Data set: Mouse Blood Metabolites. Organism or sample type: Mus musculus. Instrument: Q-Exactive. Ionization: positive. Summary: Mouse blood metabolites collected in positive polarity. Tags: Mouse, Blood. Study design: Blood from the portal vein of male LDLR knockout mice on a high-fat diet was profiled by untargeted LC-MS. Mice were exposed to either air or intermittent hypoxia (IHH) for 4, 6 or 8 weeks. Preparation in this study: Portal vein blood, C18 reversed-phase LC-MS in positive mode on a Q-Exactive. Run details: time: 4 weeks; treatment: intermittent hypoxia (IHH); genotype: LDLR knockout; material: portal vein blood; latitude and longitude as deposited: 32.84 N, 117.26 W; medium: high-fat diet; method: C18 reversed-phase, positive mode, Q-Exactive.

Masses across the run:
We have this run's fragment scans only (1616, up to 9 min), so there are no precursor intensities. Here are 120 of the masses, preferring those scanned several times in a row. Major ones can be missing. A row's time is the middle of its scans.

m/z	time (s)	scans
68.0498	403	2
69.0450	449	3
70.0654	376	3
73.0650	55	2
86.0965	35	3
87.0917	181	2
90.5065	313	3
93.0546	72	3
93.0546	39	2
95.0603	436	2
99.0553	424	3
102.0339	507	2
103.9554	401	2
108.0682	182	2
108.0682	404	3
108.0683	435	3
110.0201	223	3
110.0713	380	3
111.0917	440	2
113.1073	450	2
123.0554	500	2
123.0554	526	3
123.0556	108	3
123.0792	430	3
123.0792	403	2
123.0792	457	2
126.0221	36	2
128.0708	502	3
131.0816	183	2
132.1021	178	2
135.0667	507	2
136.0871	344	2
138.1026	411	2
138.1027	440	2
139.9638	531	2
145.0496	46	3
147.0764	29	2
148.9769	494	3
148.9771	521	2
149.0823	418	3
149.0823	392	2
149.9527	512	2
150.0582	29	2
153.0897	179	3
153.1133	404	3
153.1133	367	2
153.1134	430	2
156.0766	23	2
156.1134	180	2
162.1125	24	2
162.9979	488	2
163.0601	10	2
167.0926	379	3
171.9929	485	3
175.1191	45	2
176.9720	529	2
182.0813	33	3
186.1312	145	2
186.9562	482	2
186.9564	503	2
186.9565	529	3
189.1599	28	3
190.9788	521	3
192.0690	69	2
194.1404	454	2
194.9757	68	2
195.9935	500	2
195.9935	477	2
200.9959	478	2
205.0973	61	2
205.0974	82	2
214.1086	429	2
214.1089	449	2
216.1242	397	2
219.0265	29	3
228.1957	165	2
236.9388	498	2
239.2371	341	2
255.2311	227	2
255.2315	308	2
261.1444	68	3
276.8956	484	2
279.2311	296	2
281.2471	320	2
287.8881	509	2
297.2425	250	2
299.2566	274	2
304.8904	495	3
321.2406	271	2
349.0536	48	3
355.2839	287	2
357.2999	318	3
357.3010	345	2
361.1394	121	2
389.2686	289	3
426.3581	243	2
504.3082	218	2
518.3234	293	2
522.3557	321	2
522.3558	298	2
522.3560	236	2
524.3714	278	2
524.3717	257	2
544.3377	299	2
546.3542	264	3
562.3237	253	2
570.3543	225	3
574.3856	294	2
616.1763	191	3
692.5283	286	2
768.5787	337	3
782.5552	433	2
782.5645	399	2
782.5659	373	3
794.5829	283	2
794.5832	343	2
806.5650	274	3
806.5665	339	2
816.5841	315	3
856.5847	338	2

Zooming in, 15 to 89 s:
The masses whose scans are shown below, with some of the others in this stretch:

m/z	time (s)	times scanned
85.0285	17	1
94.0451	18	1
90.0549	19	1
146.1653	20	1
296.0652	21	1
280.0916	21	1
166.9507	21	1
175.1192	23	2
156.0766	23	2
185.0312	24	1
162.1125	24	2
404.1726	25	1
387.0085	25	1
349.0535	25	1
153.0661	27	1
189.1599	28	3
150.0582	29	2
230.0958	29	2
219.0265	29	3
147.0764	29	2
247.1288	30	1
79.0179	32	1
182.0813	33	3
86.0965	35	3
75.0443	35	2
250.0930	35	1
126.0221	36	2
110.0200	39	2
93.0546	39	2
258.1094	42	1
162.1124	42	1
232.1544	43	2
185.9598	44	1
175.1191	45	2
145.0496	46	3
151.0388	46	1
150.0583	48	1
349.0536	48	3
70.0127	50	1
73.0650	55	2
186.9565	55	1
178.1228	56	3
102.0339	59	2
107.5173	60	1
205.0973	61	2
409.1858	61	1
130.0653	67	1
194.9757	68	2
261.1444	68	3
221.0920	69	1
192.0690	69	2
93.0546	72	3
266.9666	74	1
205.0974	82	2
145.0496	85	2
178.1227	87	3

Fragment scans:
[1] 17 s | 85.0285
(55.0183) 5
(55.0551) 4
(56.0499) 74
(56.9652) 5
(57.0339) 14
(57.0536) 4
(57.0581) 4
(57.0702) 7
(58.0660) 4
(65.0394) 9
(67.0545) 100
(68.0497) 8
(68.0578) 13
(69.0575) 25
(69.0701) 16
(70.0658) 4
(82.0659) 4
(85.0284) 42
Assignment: Tentative composition C4H5O2+. This scan alone may not settle the call.

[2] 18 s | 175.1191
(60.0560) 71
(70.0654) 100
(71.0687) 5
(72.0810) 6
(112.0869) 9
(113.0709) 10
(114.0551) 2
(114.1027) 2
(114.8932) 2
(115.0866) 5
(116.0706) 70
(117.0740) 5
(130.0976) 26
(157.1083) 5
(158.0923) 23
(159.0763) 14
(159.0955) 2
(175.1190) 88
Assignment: [M+H]+, C6H14N4O2, N=C(N)NCCCC(N)C(=O)O, Arginine [level 2] Regioisomers cannot be ruled out by MS2.
Assigned peaks:
- 175.1190: precursor
- 158.0923: C6H12N3O2+ (loss of NH3)
- 157.1083: C6H13N4O+ (loss of H2O)
- 130.0976: C5H12N3O+ (loss of CH3NO)
- 116.0706: C5H10NO2+ (piece *CCCC(N)C(=O)O)
- 115.0866: C5H11N2O+ (loss of CH4N2O)
- 114.1027: C5H12N3+ (loss of CH3NO2)
- 113.0709: C5H9N2O+ (loss of CH6N2O)
- 112.0869: C5H10N3+ (loss of CH5NO2)
- 72.0810: C4H10N+
- 70.0654: C4H8N+

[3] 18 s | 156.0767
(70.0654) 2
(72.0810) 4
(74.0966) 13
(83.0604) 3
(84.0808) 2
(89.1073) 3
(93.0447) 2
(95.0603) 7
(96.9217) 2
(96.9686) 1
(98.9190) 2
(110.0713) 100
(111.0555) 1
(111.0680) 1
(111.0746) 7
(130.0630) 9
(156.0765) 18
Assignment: Best structure, with high confidence: histidine, NC(Cc1c[nH]cn1)C(=O)O (C6H9N3O2, [M+H]+). Confidence 0.90. Likely class: Carboxylic acids and derivatives.
Ranked candidates for C6H9N3O2 [M+H]+:
- 0.90 histidine, NC(Cc1c[nH]cn1)C(=O)O
- 0.10 not listed
Assigned peaks:
- 156.0765: precursor
- 110.0713: C5H8N3+ histidine immonium
- 95.0603: C5H7N2+ (loss of CH3NO2)

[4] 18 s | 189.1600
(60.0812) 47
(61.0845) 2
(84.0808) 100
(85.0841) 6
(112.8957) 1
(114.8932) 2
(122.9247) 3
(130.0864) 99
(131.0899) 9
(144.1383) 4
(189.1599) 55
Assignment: C9H20N2O2, seen as [M+H]+. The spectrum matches Nepsilon,nepsilon,nepsilon-trimethyllysine, [O-]C(=O)C(N)CCCC[N+](C)(C)C (MSI level 2). No standard was run, so an isomer is possible.
Assigned peaks:
- 189.1599: precursor
- 144.1383: C8H18NO+ (loss of CH3NO)
- 130.0864: C6H12NO2+ (loss of C3H9N)
- 84.0808: C5H10N+
- 60.0812: C3H10N+ protonated trimethylamine

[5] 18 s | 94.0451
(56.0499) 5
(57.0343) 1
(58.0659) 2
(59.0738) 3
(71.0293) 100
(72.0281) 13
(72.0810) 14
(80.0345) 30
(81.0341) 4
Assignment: Formula: undetermined. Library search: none.

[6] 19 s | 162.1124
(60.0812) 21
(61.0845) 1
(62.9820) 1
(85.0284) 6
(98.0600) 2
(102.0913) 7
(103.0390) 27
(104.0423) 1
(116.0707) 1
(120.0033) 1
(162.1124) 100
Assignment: Composition C7H16NO3+; not identified further. Confidence 1.00.
Assigned peaks:
- 162.1124: precursor
- 103.0390: C4H7O3+ (loss of C3H9N)
- 102.0913: C5H12NO+ (loss of C2H4O2)
- 98.0600: C5H8NO+
- 85.0284: C4H5O2+
- 60.0812: C3H10N+

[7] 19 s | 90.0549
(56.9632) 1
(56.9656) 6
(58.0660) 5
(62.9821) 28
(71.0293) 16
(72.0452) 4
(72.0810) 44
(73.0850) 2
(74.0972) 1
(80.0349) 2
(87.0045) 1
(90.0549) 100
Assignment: Composition C3H8NO2+; not identified further.

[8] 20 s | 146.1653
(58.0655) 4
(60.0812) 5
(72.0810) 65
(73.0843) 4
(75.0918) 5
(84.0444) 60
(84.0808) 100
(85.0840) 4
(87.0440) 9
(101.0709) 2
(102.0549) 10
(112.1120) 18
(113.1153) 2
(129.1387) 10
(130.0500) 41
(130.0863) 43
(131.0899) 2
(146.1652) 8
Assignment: Composition C7H20N3+; not identified further. Much of the strong signal is not assigned to this ion.

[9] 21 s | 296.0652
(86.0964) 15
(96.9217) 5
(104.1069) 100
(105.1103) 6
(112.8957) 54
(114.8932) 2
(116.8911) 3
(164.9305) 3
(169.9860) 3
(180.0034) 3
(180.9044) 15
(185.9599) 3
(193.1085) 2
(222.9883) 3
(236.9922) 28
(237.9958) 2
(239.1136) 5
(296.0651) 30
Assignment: Mass differences fit C3H9N to 236.9922. Small ions: 104.1069 C5H14NO+, 86.0964 C5H12N+. Commonly read as 104.1069 (choline), 86.0964 (leucine or isoleucine immonium), though other structures fit. Formula: undetermined. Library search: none.

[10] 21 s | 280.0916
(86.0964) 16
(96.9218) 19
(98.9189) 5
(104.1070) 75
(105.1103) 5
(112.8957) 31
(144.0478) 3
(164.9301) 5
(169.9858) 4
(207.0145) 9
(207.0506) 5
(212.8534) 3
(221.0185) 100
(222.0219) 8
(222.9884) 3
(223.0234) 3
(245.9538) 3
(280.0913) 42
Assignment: Mass differences fit C3H9N to 221.0185. Small ions: 86.0964 C5H12N+. Commonly read as 86.0964 (leucine or isoleucine immonium), though other structures fit. Formula: undetermined. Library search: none.

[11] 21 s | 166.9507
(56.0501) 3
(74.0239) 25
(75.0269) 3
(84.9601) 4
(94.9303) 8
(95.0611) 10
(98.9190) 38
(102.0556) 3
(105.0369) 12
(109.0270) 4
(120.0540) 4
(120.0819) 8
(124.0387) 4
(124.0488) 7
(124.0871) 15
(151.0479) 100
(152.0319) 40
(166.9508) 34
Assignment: Formula: undetermined. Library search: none.

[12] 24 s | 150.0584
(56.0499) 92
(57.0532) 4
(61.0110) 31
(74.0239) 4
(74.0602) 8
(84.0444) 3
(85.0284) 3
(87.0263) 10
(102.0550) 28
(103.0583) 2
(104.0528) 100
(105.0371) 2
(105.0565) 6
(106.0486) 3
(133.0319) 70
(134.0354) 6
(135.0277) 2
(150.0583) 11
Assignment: C5H11NO2S, seen as [M+H]+. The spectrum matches Methionine, CSCCC(N)C(=O)O (MSI level 2).
Assigned peaks:
- 150.0583: precursor
- 133.0319: C5H9O2S+ (loss of NH3)
- 105.0371: C4H9OS+ (loss of CH3NO)
- 104.0528: C4H10NS+ (loss of CH2O2)
- 102.0550: C4H8NO2+ (loss of CH4S)
- 87.0263: C4H7S+ (loss of CH5NO2)
- 85.0284: C4H5O2+
- 84.0444: C4H6NO+
- 74.0602: C3H8NO+ (loss of C2H4OS)
- 74.0239: C2H4NO2+ (loss of C3H8S)
- 61.0110: C2H5S+ (loss of C3H7NO2)
- 56.0499: C3H6N+ (loss of C2H6O2S)

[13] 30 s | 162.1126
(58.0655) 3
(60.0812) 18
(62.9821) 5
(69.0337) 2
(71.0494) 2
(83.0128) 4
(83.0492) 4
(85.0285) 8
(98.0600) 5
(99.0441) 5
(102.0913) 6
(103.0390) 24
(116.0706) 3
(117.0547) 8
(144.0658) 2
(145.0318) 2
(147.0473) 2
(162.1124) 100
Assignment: Composition C7H16NO3+; not identified further. Confidence 1.00.
Assigned peaks:
- 162.1124: precursor
- 117.0547: C5H9O3+ (loss of C2H7N)
- 116.0706: C5H10NO2+ (loss of C2H6O)
- 103.0390: C4H7O3+ (loss of C3H9N)
- 102.0913: C5H12NO+ (loss of C2H4O2)
- 99.0441: C5H7O2+
- 98.0600: C5H8NO+
- 85.0285: C4H5O2+
- 83.0492: C5H7O+
- 83.0128: C4H3O2+
- 71.0494: C4H7O+ (loss of C3H9NO2)
- 69.0337: C4H5O+
- 60.0812: C3H10N+
- 58.0655: C3H8N+

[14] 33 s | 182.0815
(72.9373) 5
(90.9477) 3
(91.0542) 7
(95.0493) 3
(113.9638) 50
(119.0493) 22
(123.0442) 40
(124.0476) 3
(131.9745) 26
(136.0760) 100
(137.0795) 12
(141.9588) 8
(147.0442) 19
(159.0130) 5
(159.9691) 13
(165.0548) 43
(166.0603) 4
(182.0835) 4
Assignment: Best structure, with high confidence: Tyrosine, NC(Cc1ccc(O)cc1)C(=O)O (C9H11NO3, [M+H]+). Confidence 0.93.
Ranked candidates for C9H11NO3 [M+H]+:
- 0.93 Tyrosine, NC(Cc1ccc(O)cc1)C(=O)O
- 0.07 not listed
Assigned peaks:
- 165.0548: C9H9O3+ (loss of NH3)
- 147.0442: C9H7O2+ (loss of H2O + NH3)
- 136.0760: C8H10NO+ tyrosine immonium
- 123.0442: C7H7O2+ (loss of C2H5NO)
- 119.0493: C8H7O+ (loss of CH5NO2)
- 91.0542: C7H7+ benzyl/tropylium

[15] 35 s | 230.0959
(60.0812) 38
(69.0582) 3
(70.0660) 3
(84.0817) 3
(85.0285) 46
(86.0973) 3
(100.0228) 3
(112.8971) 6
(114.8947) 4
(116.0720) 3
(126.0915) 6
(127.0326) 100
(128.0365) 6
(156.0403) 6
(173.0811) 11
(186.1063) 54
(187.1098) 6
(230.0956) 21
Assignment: Composition C9H16N3O2S+; not identified further. Confidence 1.00.
Assigned peaks:
- 230.0956: precursor
- 186.1063: C8H16N3S+ (loss of CO2)
- 127.0326: C5H7N2S+
- 126.0915: C7H12NO+
- 85.0285: C4H5O2+
- 60.0812: C3H10N+

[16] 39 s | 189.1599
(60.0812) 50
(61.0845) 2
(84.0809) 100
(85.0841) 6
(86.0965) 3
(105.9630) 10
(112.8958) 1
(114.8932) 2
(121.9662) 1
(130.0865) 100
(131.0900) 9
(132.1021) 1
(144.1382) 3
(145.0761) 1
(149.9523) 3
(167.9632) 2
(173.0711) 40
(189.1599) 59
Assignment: Putatively Nepsilon,nepsilon,nepsilon-trimethyllysine (C9H20N2O2, [M+H]+): C[N+](C)(C)CCCCC(N)C(=O)[O-] No standard was run, so an isomer is possible.
Assigned peaks:
- 189.1599: precursor
- 144.1382: C8H18NO+ (loss of CH3NO)
- 130.0865: C6H12NO2+ (loss of C3H9N)
- 86.0965: C5H12N+
- 84.0809: C5H10N+
- 60.0812: C3H10N+ protonated trimethylamine

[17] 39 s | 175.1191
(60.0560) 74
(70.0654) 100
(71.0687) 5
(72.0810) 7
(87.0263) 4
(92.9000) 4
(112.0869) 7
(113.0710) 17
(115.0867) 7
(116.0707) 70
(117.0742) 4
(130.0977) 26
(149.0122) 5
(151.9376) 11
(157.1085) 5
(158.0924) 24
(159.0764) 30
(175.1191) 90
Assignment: C6H14N4O2, [M+H]+: Arginine or an isomer (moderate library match). N=C(N)NCCCC(N)C(=O)O.
Assigned peaks:
- 175.1191: precursor
- 158.0924: C6H12N3O2+ (loss of NH3)
- 157.1085: C6H13N4O+ (loss of H2O)
- 130.0977: C5H12N3O+ (loss of CH3NO)
- 116.0707: C5H10NO2+ (loss of CH5N3)
- 115.0867: C5H11N2O+ (loss of CH4N2O)
- 113.0710: C5H9N2O+ (loss of CH6N2O)
- 112.0869: C5H10N3+ (loss of CH5NO2)
- 72.0810: C4H10N+
- 70.0654: C4H8N+

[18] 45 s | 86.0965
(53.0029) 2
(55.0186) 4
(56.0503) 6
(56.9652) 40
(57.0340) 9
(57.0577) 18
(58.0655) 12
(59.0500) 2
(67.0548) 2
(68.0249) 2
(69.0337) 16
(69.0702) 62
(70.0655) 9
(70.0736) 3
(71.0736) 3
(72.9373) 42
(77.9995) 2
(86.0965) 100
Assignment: Composition C5H12N+; not identified further. May be an in-source fragment. Confidence 1.00.
Assigned peaks:
- 86.0965: precursor
- 70.0655: C4H8N+ (loss of CH4)
- 69.0702: C5H9+ (loss of NH3)
- 58.0655: C3H8N+ (loss of C2H4)
- 56.0503: C3H6N+ (loss of C2H6)

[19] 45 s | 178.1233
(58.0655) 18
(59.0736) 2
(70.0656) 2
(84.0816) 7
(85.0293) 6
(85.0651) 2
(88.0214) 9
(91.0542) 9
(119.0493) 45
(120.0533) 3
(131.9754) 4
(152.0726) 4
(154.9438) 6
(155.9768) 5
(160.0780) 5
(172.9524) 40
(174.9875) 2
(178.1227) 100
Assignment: Composition C11H16NO+; not identified further. Confidence 0.99.
Ranked candidates for C11H16NO [M]+:
- 0.28 (2-formylphenyl)methyl-trimethylazanium, C[N+](C)(C)Cc1ccccc1C=O
- 0.22 (3-formylphenyl)methyl-trimethylazanium, C[N+](C)(C)Cc1cccc(C=O)c1
- 0.10 trimethyl(phenacyl)azanium, C[N+](C)(C)CC(=O)c1ccccc1
- 0.40 not listed
Assigned peaks:
- 178.1227: precursor
- 119.0493: C8H7O+ (loss of C3H9N)
- 91.0542: C7H7+ (loss of C4H9NO)
- 84.0816: C5H10N+ (loss of C6H6O)
- 70.0656: C4H8N+
- 58.0655: C3H8N+

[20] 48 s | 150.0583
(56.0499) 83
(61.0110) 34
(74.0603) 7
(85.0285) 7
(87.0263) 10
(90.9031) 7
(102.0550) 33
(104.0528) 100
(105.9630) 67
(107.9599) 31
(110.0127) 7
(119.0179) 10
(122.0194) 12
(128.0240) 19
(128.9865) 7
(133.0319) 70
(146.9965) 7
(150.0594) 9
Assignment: [M+H]+ of C5H11NO2S. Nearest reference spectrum Methionine, CSCCC(N)C(=O)O; the fit is partial, so an isomer is as likely.
Assigned peaks:
- 150.0594: precursor
- 133.0319: C5H9O2S+ (loss of NH3)
- 104.0528: C4H10NS+ (loss of CH2O2)
- 102.0550: C4H8NO2+ (loss of CH4S)
- 87.0263: C4H7S+ (loss of CH5NO2)
- 85.0285: C4H5O2+
- 74.0603: C3H8NO+ (loss of C2H4OS)
- 61.0110: C2H5S+ (loss of C3H7NO2)
- 56.0499: C3H6N+ (loss of C2H6O2S)

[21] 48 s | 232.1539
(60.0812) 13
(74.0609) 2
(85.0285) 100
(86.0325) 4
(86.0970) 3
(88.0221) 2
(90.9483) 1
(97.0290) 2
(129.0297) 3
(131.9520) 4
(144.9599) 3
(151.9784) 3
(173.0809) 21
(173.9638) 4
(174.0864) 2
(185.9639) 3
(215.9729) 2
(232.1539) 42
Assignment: CAR 4:0, C11H21NO4, [M+H]+ (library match).
Assigned peaks:
- 232.1539: precursor
- 173.0809: C8H13O4+ (loss of C3H9N)
- 85.0285: C4H5O2+
- 60.0812: C3H10N+

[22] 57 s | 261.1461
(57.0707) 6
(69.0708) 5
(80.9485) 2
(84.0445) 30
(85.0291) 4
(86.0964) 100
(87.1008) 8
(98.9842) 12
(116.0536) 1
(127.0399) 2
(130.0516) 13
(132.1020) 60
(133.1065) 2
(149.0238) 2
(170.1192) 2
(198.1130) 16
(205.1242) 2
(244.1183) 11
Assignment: C11H20N2O5, seen as [M+H]+. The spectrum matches gamma-Glutamylleucine, C(CC(C)C)(N=C(O)CCC(N)C(=O)O)C(=O)O (MSI level 2). Stereochemistry is not determined.
Assigned peaks:
- 244.1183: C11H18NO5+ (loss of NH3)
- 198.1130: C10H16NO3+ (loss of CH5NO2)
- 132.1020: C6H14NO2+
- 130.0516: C8H6N2+•
- 86.0964: C5H12N+
- 84.0445: C4H6NO+

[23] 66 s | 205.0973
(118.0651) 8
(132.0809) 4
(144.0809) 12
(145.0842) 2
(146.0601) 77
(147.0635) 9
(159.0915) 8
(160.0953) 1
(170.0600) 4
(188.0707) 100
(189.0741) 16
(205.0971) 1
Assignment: Neutral formula C11H12N2O2 ([M+H]+); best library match Tryptophan, SMILES NC(Cc1c[nH]c2ccccc12)C(=O)O. Ambiguous: O=C(O)CNCc1c[nH]c2ccccc12 fits too.
Assigned peaks:
- 205.0971: precursor
- 188.0707: C11H10NO2+ (loss of NH3)
- 170.0600: C11H8NO+ (loss of H2O + NH3)
- 159.0915: C10H11N2+ (loss of CH2O2)
- 146.0601: C9H8NO+ (loss of C2H5NO)
- 144.0809: C10H10N+ (loss of CH3NO2)
- 132.0809: C9H10N+ (loss of C2H3NO2)
- 118.0651: C8H8N+ (loss of C3H5NO2)

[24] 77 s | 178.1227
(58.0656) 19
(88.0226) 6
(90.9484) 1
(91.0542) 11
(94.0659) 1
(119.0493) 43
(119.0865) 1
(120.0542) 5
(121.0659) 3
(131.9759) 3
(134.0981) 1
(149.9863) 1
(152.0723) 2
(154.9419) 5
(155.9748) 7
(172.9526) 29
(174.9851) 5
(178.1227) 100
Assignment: Composition C11H16NO+; not identified further. Confidence 0.99.
Ranked candidates for C11H16NO [M]+:
- 0.28 (2-formylphenyl)methyl-trimethylazanium, C[N+](C)(C)Cc1ccccc1C=O
- 0.22 (3-formylphenyl)methyl-trimethylazanium, C[N+](C)(C)Cc1cccc(C=O)c1
- 0.10 trimethyl(phenacyl)azanium, C[N+](C)(C)CC(=O)c1ccccc1
- 0.40 not listed
Assigned peaks:
- 178.1227: precursor
- 121.0659: C8H9O+ (loss of C3H7N)
- 119.0493: C8H7O+ (loss of C3H9N)
- 91.0542: C7H7+ (loss of C4H9NO)
- 58.0656: C3H8N+

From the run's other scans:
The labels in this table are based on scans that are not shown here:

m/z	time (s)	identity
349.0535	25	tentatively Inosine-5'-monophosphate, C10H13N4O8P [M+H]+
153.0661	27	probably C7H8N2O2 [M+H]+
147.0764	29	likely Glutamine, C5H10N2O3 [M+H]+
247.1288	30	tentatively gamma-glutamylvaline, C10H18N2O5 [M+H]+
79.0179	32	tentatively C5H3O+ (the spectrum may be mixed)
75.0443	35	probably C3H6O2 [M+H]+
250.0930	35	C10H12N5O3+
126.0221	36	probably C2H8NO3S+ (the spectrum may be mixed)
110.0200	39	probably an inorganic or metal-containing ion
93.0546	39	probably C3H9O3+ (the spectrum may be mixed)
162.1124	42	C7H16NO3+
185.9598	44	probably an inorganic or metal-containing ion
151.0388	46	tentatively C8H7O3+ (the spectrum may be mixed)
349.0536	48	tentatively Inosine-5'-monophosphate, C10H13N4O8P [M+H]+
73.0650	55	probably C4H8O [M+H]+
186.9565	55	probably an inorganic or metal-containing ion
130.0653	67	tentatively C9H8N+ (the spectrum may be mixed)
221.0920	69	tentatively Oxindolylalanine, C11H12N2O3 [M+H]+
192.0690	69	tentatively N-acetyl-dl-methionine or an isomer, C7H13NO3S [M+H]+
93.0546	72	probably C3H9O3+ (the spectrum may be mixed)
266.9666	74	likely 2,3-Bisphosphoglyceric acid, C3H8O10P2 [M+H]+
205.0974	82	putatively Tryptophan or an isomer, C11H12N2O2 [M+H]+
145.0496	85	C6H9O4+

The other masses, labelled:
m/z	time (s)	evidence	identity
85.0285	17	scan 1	tentatively C4H5O2+
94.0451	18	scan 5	unknown
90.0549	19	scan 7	probably C3H8NO2+
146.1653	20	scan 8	probably C7H20N3+ (the spectrum may be mixed)
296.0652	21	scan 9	unknown
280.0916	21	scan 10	unknown
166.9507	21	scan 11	unknown
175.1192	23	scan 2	putatively Arginine, C6H14N4O2 [M+H]+
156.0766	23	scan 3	histidine, C6H9N3O2 [M+H]+
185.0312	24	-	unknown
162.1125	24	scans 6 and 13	C7H16NO3+
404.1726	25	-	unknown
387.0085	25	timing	probably [M+K]+ of the molecule that gives 349.0535 (tentatively Inosine-5'-monophosphate)
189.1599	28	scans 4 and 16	putatively Nepsilon,nepsilon,nepsilon-trimethyllysine, C9H20N2O2 [M+H]+
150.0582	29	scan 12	putatively Methionine, C5H11NO2S [M+H]+
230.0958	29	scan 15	C9H16N3O2S+
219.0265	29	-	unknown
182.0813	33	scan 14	Tyrosine, C9H11NO3 [M+H]+
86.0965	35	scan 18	C5H12N+
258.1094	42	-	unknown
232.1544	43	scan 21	putatively CAR 4:0, C11H21NO4 [M+H]+
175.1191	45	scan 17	tentatively Arginine or an isomer, C6H14N4O2 [M+H]+
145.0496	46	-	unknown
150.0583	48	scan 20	tentatively Methionine or an isomer, C5H11NO2S [M+H]+
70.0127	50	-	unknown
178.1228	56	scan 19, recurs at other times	C11H16NO+ (perhaps background, or a peak's tail)
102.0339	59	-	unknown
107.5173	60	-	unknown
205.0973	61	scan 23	putatively Tryptophan or an isomer, C11H12N2O2 [M+H]+
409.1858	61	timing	probably [2M+H]+ of the molecule that gives 205.0973 (putatively Tryptophan or an isomer)
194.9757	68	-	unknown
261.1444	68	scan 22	putatively gamma-Glutamylleucine or an isomer, C11H20N2O5 [M+H]+
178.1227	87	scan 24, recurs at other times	C11H16NO+ (perhaps background, or a peak's tail)

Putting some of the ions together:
- At 25 s, 2 masses probably come from one molecule, tentatively Inosine-5'-monophosphate (C10H13N4O8P): 349.0535 [M+H]+ and 387.0085 [M+K]+.
- At 61 s, 2 masses probably come from one molecule, putatively Tryptophan or an isomer (C11H12N2O2): 205.0973 [M+H]+ and 409.1858 [2M+H]+.